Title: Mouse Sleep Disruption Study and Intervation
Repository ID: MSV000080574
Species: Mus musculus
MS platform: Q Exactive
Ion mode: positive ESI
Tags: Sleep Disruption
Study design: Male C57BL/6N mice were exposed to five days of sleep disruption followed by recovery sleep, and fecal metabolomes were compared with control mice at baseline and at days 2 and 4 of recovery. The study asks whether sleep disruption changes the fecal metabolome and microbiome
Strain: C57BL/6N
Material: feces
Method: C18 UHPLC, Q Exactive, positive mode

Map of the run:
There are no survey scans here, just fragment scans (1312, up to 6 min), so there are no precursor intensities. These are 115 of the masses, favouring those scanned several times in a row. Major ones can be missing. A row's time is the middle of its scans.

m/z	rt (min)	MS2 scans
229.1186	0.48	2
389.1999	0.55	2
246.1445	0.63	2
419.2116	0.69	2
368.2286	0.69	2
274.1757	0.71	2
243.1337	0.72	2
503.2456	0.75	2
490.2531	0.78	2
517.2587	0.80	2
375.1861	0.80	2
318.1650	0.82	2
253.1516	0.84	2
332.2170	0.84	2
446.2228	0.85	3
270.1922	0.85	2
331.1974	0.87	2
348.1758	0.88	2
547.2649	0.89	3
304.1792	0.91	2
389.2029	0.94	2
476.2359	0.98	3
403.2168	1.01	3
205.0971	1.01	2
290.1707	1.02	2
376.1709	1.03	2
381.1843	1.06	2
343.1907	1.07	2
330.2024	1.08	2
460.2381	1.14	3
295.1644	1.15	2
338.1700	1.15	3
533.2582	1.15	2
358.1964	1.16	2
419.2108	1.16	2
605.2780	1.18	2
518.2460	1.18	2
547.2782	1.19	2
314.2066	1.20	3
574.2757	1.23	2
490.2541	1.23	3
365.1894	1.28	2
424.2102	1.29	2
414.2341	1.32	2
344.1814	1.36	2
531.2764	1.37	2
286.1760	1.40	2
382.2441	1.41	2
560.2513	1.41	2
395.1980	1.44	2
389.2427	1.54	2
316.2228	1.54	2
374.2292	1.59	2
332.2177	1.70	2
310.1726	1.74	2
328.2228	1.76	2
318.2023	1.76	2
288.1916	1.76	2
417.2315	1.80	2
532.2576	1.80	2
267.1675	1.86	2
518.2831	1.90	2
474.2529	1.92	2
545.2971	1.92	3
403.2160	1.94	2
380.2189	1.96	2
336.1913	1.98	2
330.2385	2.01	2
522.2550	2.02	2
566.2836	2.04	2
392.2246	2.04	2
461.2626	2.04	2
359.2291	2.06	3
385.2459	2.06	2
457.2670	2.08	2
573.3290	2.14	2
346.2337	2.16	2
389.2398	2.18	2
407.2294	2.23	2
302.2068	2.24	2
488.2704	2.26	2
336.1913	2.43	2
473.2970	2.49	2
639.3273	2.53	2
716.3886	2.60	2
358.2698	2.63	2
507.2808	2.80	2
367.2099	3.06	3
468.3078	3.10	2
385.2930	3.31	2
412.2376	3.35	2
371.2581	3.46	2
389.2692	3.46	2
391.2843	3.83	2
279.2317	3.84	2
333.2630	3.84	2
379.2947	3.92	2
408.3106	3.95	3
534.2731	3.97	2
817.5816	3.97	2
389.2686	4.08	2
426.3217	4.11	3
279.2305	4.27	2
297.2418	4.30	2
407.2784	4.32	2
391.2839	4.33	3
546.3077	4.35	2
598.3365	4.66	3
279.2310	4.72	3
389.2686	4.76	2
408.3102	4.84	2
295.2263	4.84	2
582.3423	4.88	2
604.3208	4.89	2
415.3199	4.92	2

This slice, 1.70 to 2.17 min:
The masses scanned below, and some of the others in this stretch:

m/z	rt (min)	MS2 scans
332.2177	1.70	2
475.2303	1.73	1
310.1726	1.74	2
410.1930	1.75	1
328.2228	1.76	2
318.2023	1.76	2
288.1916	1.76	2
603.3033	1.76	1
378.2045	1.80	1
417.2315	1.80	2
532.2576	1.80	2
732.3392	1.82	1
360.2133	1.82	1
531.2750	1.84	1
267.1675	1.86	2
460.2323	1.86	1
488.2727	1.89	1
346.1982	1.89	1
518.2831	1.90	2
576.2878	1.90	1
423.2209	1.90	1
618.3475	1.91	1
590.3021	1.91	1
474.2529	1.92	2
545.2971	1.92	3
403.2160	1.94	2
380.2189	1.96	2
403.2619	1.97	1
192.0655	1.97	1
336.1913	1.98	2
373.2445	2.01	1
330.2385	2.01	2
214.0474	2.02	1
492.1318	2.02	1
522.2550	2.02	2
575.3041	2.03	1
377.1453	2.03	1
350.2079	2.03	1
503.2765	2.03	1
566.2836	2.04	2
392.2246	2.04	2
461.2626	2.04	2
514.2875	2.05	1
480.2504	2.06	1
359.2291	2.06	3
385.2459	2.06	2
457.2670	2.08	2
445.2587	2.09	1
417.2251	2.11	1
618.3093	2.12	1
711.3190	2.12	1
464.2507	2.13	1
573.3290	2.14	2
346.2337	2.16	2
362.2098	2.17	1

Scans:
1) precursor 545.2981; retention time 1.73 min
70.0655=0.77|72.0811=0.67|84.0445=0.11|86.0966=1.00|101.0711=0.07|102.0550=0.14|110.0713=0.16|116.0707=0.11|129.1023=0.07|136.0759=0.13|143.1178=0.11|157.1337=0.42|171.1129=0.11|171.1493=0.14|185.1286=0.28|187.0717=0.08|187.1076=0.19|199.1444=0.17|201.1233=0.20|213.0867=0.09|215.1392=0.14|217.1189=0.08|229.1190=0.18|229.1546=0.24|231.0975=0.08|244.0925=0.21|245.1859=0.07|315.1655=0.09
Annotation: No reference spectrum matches. No confident formula. Low-mass fragments fit 157.1337 C8H17N2O+, 136.0759 C8H10NO+, 116.0707 C5H10NO2+, 102.0550 C4H8NO2+, 101.0711 C4H9N2O+, 86.0966 C5H12N+, 84.0445 C4H6NO+, 72.0811 C4H10N+, 70.0655 C4H8N+. Possible markers: 86.0966 (leucine or isoleucine immonium), 70.0655 (proline immonium).

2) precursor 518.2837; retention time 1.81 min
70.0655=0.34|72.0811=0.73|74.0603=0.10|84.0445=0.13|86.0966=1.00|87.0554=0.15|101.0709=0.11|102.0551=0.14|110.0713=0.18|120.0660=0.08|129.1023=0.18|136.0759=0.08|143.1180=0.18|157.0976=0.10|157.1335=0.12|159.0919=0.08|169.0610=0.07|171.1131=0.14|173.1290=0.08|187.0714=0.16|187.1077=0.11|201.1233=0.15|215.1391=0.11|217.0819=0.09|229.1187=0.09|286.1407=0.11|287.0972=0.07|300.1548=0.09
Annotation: Ion C22H40N5O9+, likely [M+H]+ of C22H39N5O9; structure open. This scan alone may not settle the call.
Peak formulas, by exact mass: 70.0655 C4H8N+; 72.0811 C4H10N+; 74.0603 C3H8NO+; 84.0445 C4H6NO+; 86.0966 C5H12N+; 87.0554 C3H7N2O+; 101.0709 C4H9N2O+; 102.0551 C4H8NO2+; 110.0713 C5H8N3+; 129.1023 C6H13N2O+; 136.0759 C8H10NO+; 143.1180 C7H15N2O+; 157.0976 C7H13N2O2+; 157.1335 C8H17N2O+; 159.0919 C10H11N2+; 169.0610 C7H9N2O3+; 171.1131 C8H15N2O2+; 173.1290 C8H17N2O2+; 187.0714 C7H11N2O4+; 187.1077 C8H15N2O3+; 201.1233 C9H17N2O3+; 215.1391 C10H19N2O3+; 217.0819 C8H13N2O5+; 229.1187 C10H17N2O4+; 286.1407 C12H20N3O5+; 287.0972 C10H15N4O6+; 300.1548 C13H22N3O5+

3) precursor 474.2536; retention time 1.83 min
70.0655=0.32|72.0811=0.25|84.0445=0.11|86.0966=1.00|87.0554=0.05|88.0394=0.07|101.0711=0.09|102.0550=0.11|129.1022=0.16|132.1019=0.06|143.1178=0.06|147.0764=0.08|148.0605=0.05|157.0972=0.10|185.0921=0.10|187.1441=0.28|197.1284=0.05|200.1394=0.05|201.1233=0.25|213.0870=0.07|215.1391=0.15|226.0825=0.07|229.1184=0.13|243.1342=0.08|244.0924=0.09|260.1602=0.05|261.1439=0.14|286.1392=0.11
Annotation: Ion C20H36N5O8+, likely [M+H]+ of C20H35N5O8; structure open. This scan alone may not settle the call.
Peak formulas, by exact mass: 70.0655 C4H8N+; 72.0811 C4H10N+; 84.0445 C4H6NO+; 86.0966 C5H12N+; 87.0554 C3H7N2O+; 88.0394 C3H6NO2+; 101.0711 C4H9N2O+; 102.0550 C4H8NO2+; 129.1022 C6H13N2O+; 132.1019 C6H14NO2+; 143.1178 C7H15N2O+; 147.0764 C5H11N2O3+; 148.0605 C5H10NO4+; 157.0972 C7H13N2O2+; 185.0921 C8H13N2O3+; 187.1441 C9H19N2O2+; 197.1284 C10H17N2O2+; 200.1394 C9H18N3O2+; 201.1233 C9H17N2O3+; 213.0870 C9H13N2O4+; 215.1391 C10H19N2O3+; 226.0825 C9H12N3O4+; 229.1184 C10H17N2O4+; 243.1342 C11H19N2O4+; 244.0924 C9H14N3O5+; 260.1602 C11H22N3O4+; 261.1439 C11H21N2O5+; 286.1392 C12H20N3O5+ (C8H16N2O3 lost)

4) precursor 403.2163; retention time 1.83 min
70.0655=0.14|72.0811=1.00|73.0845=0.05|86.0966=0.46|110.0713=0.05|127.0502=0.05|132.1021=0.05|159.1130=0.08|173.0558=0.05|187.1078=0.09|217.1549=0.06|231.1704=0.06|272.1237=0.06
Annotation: Ion C17H31N4O7+, likely [M+H]+ of C17H30N4O7; structure open. This scan alone may not settle the call.
Peak formulas, by exact mass: 70.0655 C4H8N+; 72.0811 C4H10N+; 86.0966 C5H12N+; 110.0713 C5H8N3+; 127.0502 C5H7N2O2+; 132.1021 C6H14NO2+; 159.1130 C7H15N2O2+; 173.0558 C6H9N2O4+; 187.1078 C8H15N2O3+; 217.1549 C10H21N2O3+ (C7H10N2O4 lost); 231.1704 C11H23N2O3+ (C6H8N2O4 lost); 272.1237 C11H18N3O5+ (C6H13NO2 lost)

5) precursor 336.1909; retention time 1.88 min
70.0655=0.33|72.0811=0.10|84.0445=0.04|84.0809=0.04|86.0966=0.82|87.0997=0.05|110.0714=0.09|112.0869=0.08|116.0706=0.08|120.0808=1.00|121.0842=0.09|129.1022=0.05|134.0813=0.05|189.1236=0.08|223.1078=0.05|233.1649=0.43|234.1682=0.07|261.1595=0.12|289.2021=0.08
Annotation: Tentatively Leu-Phe-Gly, CC(C)CC(N)C(=O)NC(Cc1ccccc1)C(=O)NCC(=O)O or a related isomer (C17H25N3O4, [M+H]+). Likely class: Polypeptides.
Possible structures for C17H25N3O4 [M+H]+ (probability): Leu-Phe-Gly, CC(C)CC(N)C(=O)NC(Cc1ccccc1)C(=O)NCC(=O)O: 0.38; Ile-Phe-Gly, CCC(C)C(N)C(=O)NC(Cc1ccccc1)C(=O)NCC(=O)O: 0.07; none of these: 0.55
Peak formulas, by exact mass: 70.0655 C4H8N+; 72.0811 C4H10N+; 84.0445 C4H6NO+; 84.0809 C5H10N+; 86.0966 C5H12N+; 110.0714 C5H8N3+; 112.0869 C5H10N3+; 116.0706 C5H10NO2+; 129.1022 C6H13N2O+; 134.0813 C5H12NO3+; 189.1236 C8H17N2O3+ (C9H9NO lost); 223.1078 C11H15N2O3+ (C6H11NO lost); 233.1649 C14H21N2O+ (C3H5NO3 lost); 261.1595 C15H21N2O2+ (C2H5NO2 lost)

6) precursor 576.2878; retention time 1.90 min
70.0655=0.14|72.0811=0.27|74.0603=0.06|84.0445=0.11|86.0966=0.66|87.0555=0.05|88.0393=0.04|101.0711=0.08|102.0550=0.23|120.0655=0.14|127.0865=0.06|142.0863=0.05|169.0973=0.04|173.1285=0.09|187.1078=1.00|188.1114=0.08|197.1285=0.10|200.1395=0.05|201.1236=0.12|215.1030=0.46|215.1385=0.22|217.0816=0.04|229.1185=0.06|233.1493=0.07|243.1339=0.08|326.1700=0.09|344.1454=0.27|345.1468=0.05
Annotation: Ion C24H42N5O11+, likely [M+H]+ of C24H41N5O11; structure open.
Possible structures for C24H41N5O11 [M+H]+ (probability): CC(C)CC(NC(=O)C(CCC(=O)O)NC(=O)C(NC(=O)C(N)CC(=O)O)C(C)C)C(=O)NC(C(=O)O)C(C)O (in silico): 0.11; none of these: 0.89
Peak formulas, by exact mass: 70.0655 C4H8N+; 72.0811 C4H10N+; 74.0603 C3H8NO+; 84.0445 C4H6NO+; 86.0966 C5H12N+; 87.0555 C3H7N2O+; 88.0393 C3H6NO2+; 101.0711 C4H9N2O+; 102.0550 C4H8NO2+; 127.0865 C6H11N2O+; 142.0863 C7H12NO2+; 169.0973 C8H13N2O2+; 173.1285 C8H17N2O2+; 187.1078 C8H15N2O3+; 197.1285 C10H17N2O2+; 200.1395 C9H18N3O2+; 201.1236 C9H17N2O3+; 215.1030 C9H15N2O4+; 215.1385 C10H19N2O3+; 217.0816 C8H13N2O5+; 229.1185 C10H17N2O4+; 233.1493 C10H21N2O4+; 243.1339 C11H19N2O4+; 326.1700 C15H24N3O5+; 344.1454 C14H22N3O7+

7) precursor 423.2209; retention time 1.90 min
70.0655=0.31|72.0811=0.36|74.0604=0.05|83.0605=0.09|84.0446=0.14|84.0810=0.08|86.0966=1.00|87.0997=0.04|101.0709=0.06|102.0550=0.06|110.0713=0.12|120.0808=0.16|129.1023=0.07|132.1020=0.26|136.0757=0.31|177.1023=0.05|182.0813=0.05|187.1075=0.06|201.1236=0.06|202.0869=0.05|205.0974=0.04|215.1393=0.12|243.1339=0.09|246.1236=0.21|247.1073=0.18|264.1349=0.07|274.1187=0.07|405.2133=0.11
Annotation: Tentatively Gln-Leu-Tyr, CC(C)CC(NC(=O)C(N)CCC(N)=O)C(=O)NC(Cc1ccc(O)cc1)C(=O)O or a related isomer (C20H30N4O6, [M+H]+).
Peak formulas, by exact mass: 70.0655 C4H8N+; 72.0811 C4H10N+; 74.0604 C3H8NO+; 83.0605 C4H7N2+; 84.0446 C4H6NO+; 84.0810 C5H10N+; 86.0966 C5H12N+; 101.0709 C4H9N2O+; 102.0550 C4H8NO2+; 110.0713 C5H8N3+; 129.1023 C6H13N2O+; 132.1020 C6H14NO2+; 136.0757 C8H10NO+; 177.1023 C10H13N2O+; 182.0813 C9H12NO3+; 187.1075 C8H15N2O3+; 201.1236 C9H17N2O3+; 202.0869 C12H12NO2+; 205.0974 C11H13N2O2+; 215.1393 C10H19N2O3+; 243.1339 C11H19N2O4+ (C9H12N2O2 lost); 246.1236 C13H16N3O2+ (C7H15NO4 lost); 247.1073 C13H15N2O3+ (C7H16N2O3 lost); 264.1349 C13H18N3O3+ (C7H13NO3 lost); 274.1187 C14H16N3O3+ (C6H15NO3 lost); 405.2133 C20H29N4O5+ (H2O lost)

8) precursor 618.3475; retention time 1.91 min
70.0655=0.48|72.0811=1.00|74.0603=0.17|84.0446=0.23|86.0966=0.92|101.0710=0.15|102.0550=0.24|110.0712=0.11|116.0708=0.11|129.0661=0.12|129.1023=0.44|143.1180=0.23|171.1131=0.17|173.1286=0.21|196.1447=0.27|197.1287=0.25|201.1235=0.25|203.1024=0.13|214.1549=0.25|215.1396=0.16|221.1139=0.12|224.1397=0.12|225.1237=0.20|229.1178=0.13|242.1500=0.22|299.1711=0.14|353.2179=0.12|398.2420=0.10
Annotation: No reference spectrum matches. No confident formula. Low-mass fragments fit 116.0708 C5H10NO2+, 102.0550 C4H8NO2+, 101.0710 C4H9N2O+, 86.0966 C5H12N+, 84.0446 C4H6NO+, 74.0603 C3H8NO+, 72.0811 C4H10N+, 70.0655 C4H8N+. Possible markers: 86.0966 (leucine or isoleucine immonium), 84.0446 (glutamate or glutamine fragment), 70.0655 (proline immonium).

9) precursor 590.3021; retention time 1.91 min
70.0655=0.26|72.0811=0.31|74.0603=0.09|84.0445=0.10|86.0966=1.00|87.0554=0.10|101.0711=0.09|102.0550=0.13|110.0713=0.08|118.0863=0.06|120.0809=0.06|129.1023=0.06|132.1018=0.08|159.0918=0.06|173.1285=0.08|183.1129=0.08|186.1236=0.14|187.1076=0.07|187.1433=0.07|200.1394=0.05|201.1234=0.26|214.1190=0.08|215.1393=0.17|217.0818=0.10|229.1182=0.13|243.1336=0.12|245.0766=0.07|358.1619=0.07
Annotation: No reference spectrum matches. No confident formula. Low-mass fragments fit 159.0918 C10H11N2+, 118.0863 C5H12NO2+, 102.0550 C4H8NO2+, 101.0711 C4H9N2O+, 87.0554 C3H7N2O+, 86.0966 C5H12N+, 84.0445 C4H6NO+, 74.0603 C3H8NO+, 72.0811 C4H10N+, 70.0655 C4H8N+. Possible markers: 86.0966 (leucine or isoleucine immonium), 70.0655 (proline immonium).

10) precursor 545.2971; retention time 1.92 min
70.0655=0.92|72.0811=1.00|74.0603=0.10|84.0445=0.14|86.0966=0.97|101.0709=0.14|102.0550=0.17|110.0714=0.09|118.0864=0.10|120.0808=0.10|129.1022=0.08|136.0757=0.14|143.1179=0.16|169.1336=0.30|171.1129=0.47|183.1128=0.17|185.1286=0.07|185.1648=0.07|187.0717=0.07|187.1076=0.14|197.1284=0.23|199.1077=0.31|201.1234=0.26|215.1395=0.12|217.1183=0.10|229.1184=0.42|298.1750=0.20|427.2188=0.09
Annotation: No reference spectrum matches. No confident formula. Low-mass fragments fit 118.0864 C5H12NO2+, 102.0550 C4H8NO2+, 101.0709 C4H9N2O+, 86.0966 C5H12N+, 84.0445 C4H6NO+, 74.0603 C3H8NO+, 72.0811 C4H10N+, 70.0655 C4H8N+. Possible markers: 86.0966 (leucine or isoleucine immonium), 70.0655 (proline immonium).

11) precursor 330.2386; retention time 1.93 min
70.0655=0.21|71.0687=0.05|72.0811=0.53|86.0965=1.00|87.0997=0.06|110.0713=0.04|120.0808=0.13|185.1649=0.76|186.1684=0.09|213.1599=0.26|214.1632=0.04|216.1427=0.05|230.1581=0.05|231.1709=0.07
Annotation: Ion C16H32N3O4+, likely [M+H]+ of C16H31N3O4; structure open.
Possible structures for C16H31N3O4 [M+H]+ (probability): Leu-Val-Val, CC(C)CC(N)C(=O)NC(C(=O)NC(C(=O)O)C(C)C)C(C)C: 0.11; Ile-Val-Val, CCC(C)C(N)C(=O)NC(C(=O)NC(C(=O)O)C(C)C)C(C)C: 0.05; Val-Ile-Val, CCC(C)C(NC(=O)C(N)C(C)C)C(=O)NC(C(=O)O)C(C)C: 0.05; Val-Leu-Val, CC(C)CC(NC(=O)C(N)C(C)C)C(=O)NC(C(=O)O)C(C)C: 0.03; none of these: 0.76
Peak formulas, by exact mass: 70.0655 C4H8N+; 72.0811 C4H10N+; 86.0965 C5H12N+; 110.0713 C5H8N3+; 185.1649 C10H21N2O+ (C6H11NO3 lost); 213.1599 C11H21N2O2+ (C5H11NO2 lost); 231.1709 C11H23N2O3+ (C5H9NO lost)

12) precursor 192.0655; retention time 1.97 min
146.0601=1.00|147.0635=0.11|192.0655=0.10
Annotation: [M+H]+ of C10H9NO3; best candidate, uncertain: 5-hydroxyindole-3-acetic acid, O=C(O)Cc1c[nH]c2ccc(O)cc12.
Possible structures for C10H9NO3 [M+H]+ (probability): 5-hydroxyindole-3-acetic acid, O=C(O)Cc1c[nH]c2ccc(O)cc12: 0.56; (2-oxo-2,3-dihydro-1H-indol-3-yl)acetic acid, O=C(O)CC1C(O)=Nc2ccccc21: 0.07; none of these: 0.37
Peak formulas, by exact mass: 146.0601 C9H8NO+ (CH2O2 lost); 192.0655 precursor

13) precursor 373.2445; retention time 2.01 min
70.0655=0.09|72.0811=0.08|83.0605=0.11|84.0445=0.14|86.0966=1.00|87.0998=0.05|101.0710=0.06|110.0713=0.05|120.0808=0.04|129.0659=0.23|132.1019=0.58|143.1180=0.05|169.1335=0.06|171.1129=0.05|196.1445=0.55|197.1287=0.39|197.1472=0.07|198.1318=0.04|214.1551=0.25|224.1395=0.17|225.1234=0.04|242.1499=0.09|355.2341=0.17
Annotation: Ion C17H33N4O5+, likely [M+H]+ of C17H32N4O5; structure open.
Possible structures for C17H32N4O5 [M+H]+ (probability): Gln-Ile-Leu, CCC(C)C(NC(=O)C(N)CCC(N)=O)C(=O)NC(CC(C)C)C(=O)O: 0.08; Gln-Leu-Ile, CCC(C)C(NC(=O)C(CC(C)C)NC(=O)C(N)CCC(N)=O)C(=O)O: 0.05; Gln-Leu-Leu, CC(C)CC(NC(=O)C(CC(C)C)NC(=O)C(N)CCC(N)=O)C(=O)O: 0.05; none of these: 0.82
Peak formulas, by exact mass: 70.0655 C4H8N+; 72.0811 C4H10N+; 83.0605 C4H7N2+; 84.0445 C4H6NO+; 86.0966 C5H12N+; 101.0710 C4H9N2O+; 110.0713 C5H8N3+; 129.0659 C5H9N2O2+; 132.1019 C6H14NO2+; 143.1180 C7H15N2O+; 169.1335 C9H17N2O+; 171.1129 C8H15N2O2+; 196.1445 C10H18N3O+ (C7H15NO4 lost); 197.1287 C10H17N2O2+ (C7H16N2O3 lost); 214.1551 C10H20N3O2+ (C7H13NO3 lost); 224.1395 C11H18N3O2+ (C6H15NO3 lost); 225.1234 C11H17N2O3+ (C6H16N2O2 lost); 242.1499 C11H20N3O3+ (C6H13NO2 lost); 355.2341 C17H31N4O4+ (H2O lost)

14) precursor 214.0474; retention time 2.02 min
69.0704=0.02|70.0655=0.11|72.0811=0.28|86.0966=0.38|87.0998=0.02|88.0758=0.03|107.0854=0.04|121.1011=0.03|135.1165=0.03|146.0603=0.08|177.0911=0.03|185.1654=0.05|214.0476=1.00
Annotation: Comes out with scan 12, and the two masses fit one molecule, C10H9NO3, as [M+H]+ there and [M+Na]+ here. So this ion is probably C10H9NNaO3+.

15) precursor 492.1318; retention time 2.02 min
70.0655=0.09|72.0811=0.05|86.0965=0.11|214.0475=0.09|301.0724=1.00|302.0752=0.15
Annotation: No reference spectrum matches. No confident formula. Low-mass fragments fit 86.0965 C5H12N+, 70.0655 C4H8N+.

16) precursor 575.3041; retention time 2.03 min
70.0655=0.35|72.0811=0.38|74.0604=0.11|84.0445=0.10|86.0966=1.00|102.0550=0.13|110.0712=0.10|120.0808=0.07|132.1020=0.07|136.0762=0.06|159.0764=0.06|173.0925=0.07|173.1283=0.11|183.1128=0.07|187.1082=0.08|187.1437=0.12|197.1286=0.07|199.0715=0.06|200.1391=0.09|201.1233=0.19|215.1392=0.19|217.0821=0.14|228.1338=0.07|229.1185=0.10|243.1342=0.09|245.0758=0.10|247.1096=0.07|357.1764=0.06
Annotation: Best ion formula, uncertain: C24H43N6O10+. Another ion of the same compound would help confirm this.
Peak formulas, by exact mass: 70.0655 C4H8N+; 72.0811 C4H10N+; 74.0604 C3H8NO+; 84.0445 C4H6NO+; 86.0966 C5H12N+; 102.0550 C4H8NO2+; 110.0712 C5H8N3+; 132.1020 C6H14NO2+; 136.0762 C8H10NO+; 159.0764 C6H11N2O3+; 173.0925 C7H13N2O3+; 173.1283 C8H17N2O2+; 183.1128 C9H15N2O2+; 187.1082 C8H15N2O3+; 187.1437 C9H19N2O2+; 197.1286 C10H17N2O2+; 200.1391 C9H18N3O2+; 201.1233 C9H17N2O3+; 215.1392 C10H19N2O3+; 228.1338 C10H18N3O3+; 245.0758 C9H13N2O6+

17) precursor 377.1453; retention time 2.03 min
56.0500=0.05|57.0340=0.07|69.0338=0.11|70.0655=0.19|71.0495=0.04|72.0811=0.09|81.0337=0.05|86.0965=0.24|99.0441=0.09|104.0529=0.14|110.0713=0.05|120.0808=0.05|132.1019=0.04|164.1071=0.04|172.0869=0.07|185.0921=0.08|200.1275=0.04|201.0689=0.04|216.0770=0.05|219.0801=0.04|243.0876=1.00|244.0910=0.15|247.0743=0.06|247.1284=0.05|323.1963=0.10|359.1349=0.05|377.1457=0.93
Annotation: [M+H]+ of C17H20N4O6, probably Riboflavin, Cc1cc2nc3c(=O)[nH]c(=O)nc-3n(CC(O)C(O)C(O)CO)c2cc1C.
Possible structures for C17H20N4O6 [M+H]+ (probability): Riboflavin, Cc1cc2nc3c(=O)[nH]c(=O)nc-3n(CC(O)C(O)C(O)CO)c2cc1C: 0.81; Cc1cc2nc3[nH]c(=O)n(CC(O)C(O)C(O)CO)c(=O)c3nc2cc1C: 0.04; none of these: 0.15
Peak formulas, by exact mass: 56.0500 C3H6N+; 57.0340 C3H5O+; 69.0338 C4H5O+; 70.0655 C4H8N+; 71.0495 C4H7O+; 72.0811 C4H10N+; 81.0337 C5H5O+; 86.0965 C5H12N+; 99.0441 C5H7O2+; 110.0713 C5H8N3+; 132.1019 C6H14NO2+; 164.1071 C10H14NO+; 172.0869 C10H10N3+; 185.0921 C8H13N2O3+ (C9H8N2O3 lost); 216.0770 C11H10N3O2+ (C6H11NO4 lost); 359.1349 C17H19N4O5+ (H2O lost); 377.1457 precursor

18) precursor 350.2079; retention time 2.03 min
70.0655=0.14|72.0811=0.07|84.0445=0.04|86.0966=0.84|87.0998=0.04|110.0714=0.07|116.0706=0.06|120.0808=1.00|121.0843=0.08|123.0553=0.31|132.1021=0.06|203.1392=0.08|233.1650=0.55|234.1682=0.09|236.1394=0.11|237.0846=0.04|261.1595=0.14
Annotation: Tentatively Leu-Ala-Phe, CC(C)CC(N)C(=O)NC(C)C(=O)NC(Cc1ccccc1)C(=O)O or a related isomer (C18H27N3O4, [M+H]+). Likely class: Polypeptides.
Peak formulas, by exact mass: 70.0655 C4H8N+; 72.0811 C4H10N+; 84.0445 C4H6NO+; 86.0966 C5H12N+; 110.0714 C5H8N3+; 116.0706 C5H10NO2+; 123.0553 C6H7N2O+; 132.1021 C6H14NO2+; 203.1392 C9H19N2O3+ (C9H9NO lost); 233.1650 C14H21N2O+ (C4H7NO3 lost); 236.1394 C12H18N3O2+ (C6H10O2 lost); 261.1595 C15H21N2O2+ (C3H7NO2 lost)

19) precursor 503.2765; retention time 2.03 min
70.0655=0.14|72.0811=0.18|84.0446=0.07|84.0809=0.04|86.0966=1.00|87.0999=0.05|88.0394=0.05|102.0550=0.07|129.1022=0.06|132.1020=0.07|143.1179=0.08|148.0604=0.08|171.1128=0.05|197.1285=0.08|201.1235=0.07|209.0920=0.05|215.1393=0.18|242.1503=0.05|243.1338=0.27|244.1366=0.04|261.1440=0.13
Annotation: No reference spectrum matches. No confident formula. Low-mass fragments fit 102.0550 C4H8NO2+, 86.0966 C5H12N+, 84.0446 C4H6NO+, 72.0811 C4H10N+, 70.0655 C4H8N+. Possible markers: 86.0966 (leucine or isoleucine immonium).

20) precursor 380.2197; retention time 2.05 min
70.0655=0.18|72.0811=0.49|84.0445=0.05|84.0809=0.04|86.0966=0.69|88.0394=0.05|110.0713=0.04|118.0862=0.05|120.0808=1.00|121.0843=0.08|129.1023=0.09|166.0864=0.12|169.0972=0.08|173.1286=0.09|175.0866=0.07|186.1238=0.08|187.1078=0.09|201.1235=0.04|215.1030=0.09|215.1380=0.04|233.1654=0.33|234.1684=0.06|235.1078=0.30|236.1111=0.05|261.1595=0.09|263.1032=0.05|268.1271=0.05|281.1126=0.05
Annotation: Tentatively Leu-Thr-Phe, CC(C)CC(N)C(=O)NC(C(=O)NC(Cc1ccccc1)C(=O)O)C(C)O or a related isomer (C19H29N3O5, [M+H]+).
Peak formulas, by exact mass: 70.0655 C4H8N+; 72.0811 C4H10N+; 84.0445 C4H6NO+; 84.0809 C5H10N+; 86.0966 C5H12N+; 88.0394 C3H6NO2+; 110.0713 C5H8N3+; 118.0862 C5H12NO2+; 129.1023 C6H13N2O+; 166.0864 C9H12NO2+; 169.0972 C8H13N2O2+; 173.1286 C8H17N2O2+; 175.0866 C10H11N2O+; 186.1238 C8H16N3O2+ (C11H14O3 lost); 187.1078 C8H15N2O3+ (C11H15NO2 lost); 201.1235 C9H17N2O3+ (C10H13NO2 lost); 215.1030 C9H15N2O4+ (C10H15NO lost); 215.1380 C10H19N2O3+ (C9H11NO2 lost); 233.1654 C14H21N2O+ (C5H9NO4 lost); 235.1078 C12H15N2O3+ (C7H15NO2 lost); 261.1595 C15H21N2O2+ (C4H9NO3 lost); 263.1032 C13H15N2O4+ (C6H15NO lost); 281.1126 C13H17N2O5+ (C6H13N lost)

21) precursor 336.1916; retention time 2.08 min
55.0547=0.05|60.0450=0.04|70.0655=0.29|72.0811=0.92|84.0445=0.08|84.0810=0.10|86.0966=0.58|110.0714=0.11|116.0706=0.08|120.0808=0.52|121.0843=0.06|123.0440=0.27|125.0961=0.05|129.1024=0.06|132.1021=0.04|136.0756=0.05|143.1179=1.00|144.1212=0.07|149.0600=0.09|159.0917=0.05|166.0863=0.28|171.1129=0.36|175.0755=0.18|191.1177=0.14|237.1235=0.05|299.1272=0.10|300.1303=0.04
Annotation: Tentatively Ala-Val-Phe, CC(N)C(=O)NC(C(=O)NC(Cc1ccccc1)C(=O)O)C(C)C or a related isomer (C17H25N3O4, [M+H]+). Likely class: Polypeptides.
Possible structures for C17H25N3O4 [M+H]+ (probability): Ala-Val-Phe, CC(N)C(=O)NC(C(=O)NC(Cc1ccccc1)C(=O)O)C(C)C: 0.25; Val-Ala-Phe, CC(NC(=O)C(N)C(C)C)C(=O)NC(Cc1ccccc1)C(=O)O: 0.07; none of these: 0.68
Peak formulas, by exact mass: 55.0547 C4H7+; 60.0450 C2H6NO+; 70.0655 C4H8N+; 72.0811 C4H10N+; 84.0445 C4H6NO+; 84.0810 C5H10N+; 86.0966 C5H12N+; 110.0714 C5H8N3+; 116.0706 C5H10NO2+; 123.0440 C7H7O2+; 125.0961 C8H13O+; 129.1024 C6H13N2O+; 132.1021 C6H14NO2+; 136.0756 C8H10NO+; 143.1179 C7H15N2O+ (C10H11NO3 lost); 149.0600 C9H9O2+ (C8H17N3O2 lost); 159.0917 C10H11N2+ (C7H15NO4 lost); 166.0863 C9H12NO2+ (C8H14N2O2 lost); 171.1129 C8H15N2O2+ (C9H11NO2 lost); 175.0755 C11H11O2+ (C6H15N3O2 lost); 191.1177 C11H15N2O+ (C6H11NO3 lost); 237.1235 C12H17N2O3+ (C5H9NO lost)

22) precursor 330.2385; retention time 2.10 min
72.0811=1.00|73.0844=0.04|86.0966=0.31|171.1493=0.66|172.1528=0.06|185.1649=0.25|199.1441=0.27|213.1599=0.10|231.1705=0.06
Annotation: Ion C16H32N3O4+, likely [M+H]+ of C16H31N3O4; structure open.
Possible structures for C16H31N3O4 [M+H]+ (probability): Val-Val-Leu, CC(C)CC(NC(=O)C(NC(=O)C(N)C(C)C)C(C)C)C(=O)O: 0.29; Val-Val-Ile, CCC(C)C(NC(=O)C(NC(=O)C(N)C(C)C)C(C)C)C(=O)O: 0.18; none of these: 0.53
Peak formulas, by exact mass: 72.0811 C4H10N+; 86.0966 C5H12N+; 171.1493 C9H19N2O+ (C7H13NO3 lost); 185.1649 C10H21N2O+ (C6H11NO3 lost); 199.1441 C10H19N2O2+ (C6H13NO2 lost); 213.1599 C11H21N2O2+ (C5H11NO2 lost); 231.1705 C11H23N2O3+ (C5H9NO lost)

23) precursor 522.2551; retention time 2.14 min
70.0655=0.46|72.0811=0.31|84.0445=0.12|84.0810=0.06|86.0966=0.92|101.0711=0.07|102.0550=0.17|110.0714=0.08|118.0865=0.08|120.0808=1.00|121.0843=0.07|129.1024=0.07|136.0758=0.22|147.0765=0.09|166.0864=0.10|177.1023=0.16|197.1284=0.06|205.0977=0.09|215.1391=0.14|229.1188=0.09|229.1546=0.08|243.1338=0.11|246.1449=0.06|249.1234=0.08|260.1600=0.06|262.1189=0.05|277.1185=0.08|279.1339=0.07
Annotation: Best ion formula, uncertain: C24H36N5O8+.
Peak formulas, by exact mass: 70.0655 C4H8N+; 72.0811 C4H10N+; 84.0445 C4H6NO+; 84.0810 C5H10N+; 86.0966 C5H12N+; 101.0711 C4H9N2O+; 102.0550 C4H8NO2+; 110.0714 C5H8N3+; 118.0865 C5H12NO2+; 129.1024 C6H13N2O+; 136.0758 C8H10NO+; 147.0765 C5H11N2O3+; 166.0864 C9H12NO2+; 177.1023 C10H13N2O+; 197.1284 C10H17N2O2+; 205.0977 C11H13N2O2+; 215.1391 C10H19N2O3+; 229.1188 C10H17N2O4+; 229.1546 C11H21N2O3+; 243.1338 C11H19N2O4+; 246.1449 C10H20N3O4+; 249.1234 C13H17N2O3+; 260.1600 C11H22N3O4+; 262.1189 C13H16N3O3+; 277.1185 C14H17N2O4+; 279.1339 C14H19N2O4+

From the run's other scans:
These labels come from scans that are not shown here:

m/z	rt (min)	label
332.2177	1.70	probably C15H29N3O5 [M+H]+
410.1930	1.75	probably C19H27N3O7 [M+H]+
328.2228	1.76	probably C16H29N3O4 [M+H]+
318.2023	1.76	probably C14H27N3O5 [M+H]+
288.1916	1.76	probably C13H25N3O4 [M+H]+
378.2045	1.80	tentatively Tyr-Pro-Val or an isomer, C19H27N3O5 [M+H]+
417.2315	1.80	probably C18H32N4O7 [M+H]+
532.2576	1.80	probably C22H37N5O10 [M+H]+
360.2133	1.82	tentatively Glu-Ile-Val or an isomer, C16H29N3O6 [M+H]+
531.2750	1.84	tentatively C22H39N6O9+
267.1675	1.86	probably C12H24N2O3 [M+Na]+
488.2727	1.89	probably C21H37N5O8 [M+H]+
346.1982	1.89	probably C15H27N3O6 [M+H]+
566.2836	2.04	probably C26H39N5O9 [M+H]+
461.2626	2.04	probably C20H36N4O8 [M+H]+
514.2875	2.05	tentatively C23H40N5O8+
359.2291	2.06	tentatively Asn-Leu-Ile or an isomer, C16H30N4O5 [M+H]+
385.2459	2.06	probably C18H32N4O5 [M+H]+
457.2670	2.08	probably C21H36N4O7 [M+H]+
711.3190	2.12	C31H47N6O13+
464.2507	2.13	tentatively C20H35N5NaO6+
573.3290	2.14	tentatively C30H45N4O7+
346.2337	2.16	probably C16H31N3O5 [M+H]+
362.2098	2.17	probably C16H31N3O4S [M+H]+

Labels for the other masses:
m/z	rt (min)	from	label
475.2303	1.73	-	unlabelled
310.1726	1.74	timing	probably [M+Na]+ of the molecule that gives 288.1916 (C13H25N3O4)
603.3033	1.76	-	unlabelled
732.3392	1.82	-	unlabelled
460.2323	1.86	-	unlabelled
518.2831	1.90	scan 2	probably C22H39N5O9 [M+H]+
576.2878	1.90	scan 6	probably C24H41N5O11 [M+H]+
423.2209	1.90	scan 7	tentatively Gln-Leu-Tyr or an isomer, C20H30N4O6 [M+H]+
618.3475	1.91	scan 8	unlabelled
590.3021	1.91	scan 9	unlabelled
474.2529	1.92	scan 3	probably C20H35N5O8 [M+H]+
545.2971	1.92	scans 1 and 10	unlabelled
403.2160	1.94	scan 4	probably C17H30N4O7 [M+H]+
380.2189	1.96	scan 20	tentatively Leu-Thr-Phe or an isomer, C19H29N3O5 [M+H]+
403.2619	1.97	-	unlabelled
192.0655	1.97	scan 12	tentatively 5-hydroxyindole-3-acetic acid, C10H9NO3 [M+H]+
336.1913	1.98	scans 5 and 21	tentatively Leu-Phe-Gly or an isomer, C17H25N3O4 [M+H]+
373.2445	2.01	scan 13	probably C17H32N4O5 [M+H]+
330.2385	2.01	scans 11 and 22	probably C16H31N3O4 [M+H]+
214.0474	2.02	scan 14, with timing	probably [M+Na]+ of the molecule that gives 192.0655 (tentatively 5-hydroxyindole-3-acetic acid)
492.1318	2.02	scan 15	unlabelled
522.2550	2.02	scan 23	tentatively C24H36N5O8+
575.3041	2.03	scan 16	tentatively C24H43N6O10+
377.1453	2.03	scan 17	likely Riboflavin, C17H20N4O6 [M+H]+
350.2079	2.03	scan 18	tentatively Leu-Ala-Phe or an isomer, C18H27N3O4 [M+H]+
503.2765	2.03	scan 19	unlabelled
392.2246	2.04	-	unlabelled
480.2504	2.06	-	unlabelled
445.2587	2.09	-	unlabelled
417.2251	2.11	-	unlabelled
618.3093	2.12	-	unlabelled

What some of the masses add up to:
- At 1.76 min, 2 masses probably come from one molecule, C13H25N3O4: 288.1916 [M+H]+ and 310.1726 [M+Na]+.
- At 1.97 min, 2 masses probably come from one molecule, tentatively 5-hydroxyindole-3-acetic acid (C10H9NO3): 192.0655 [M+H]+ and 214.0474 [M+Na]+.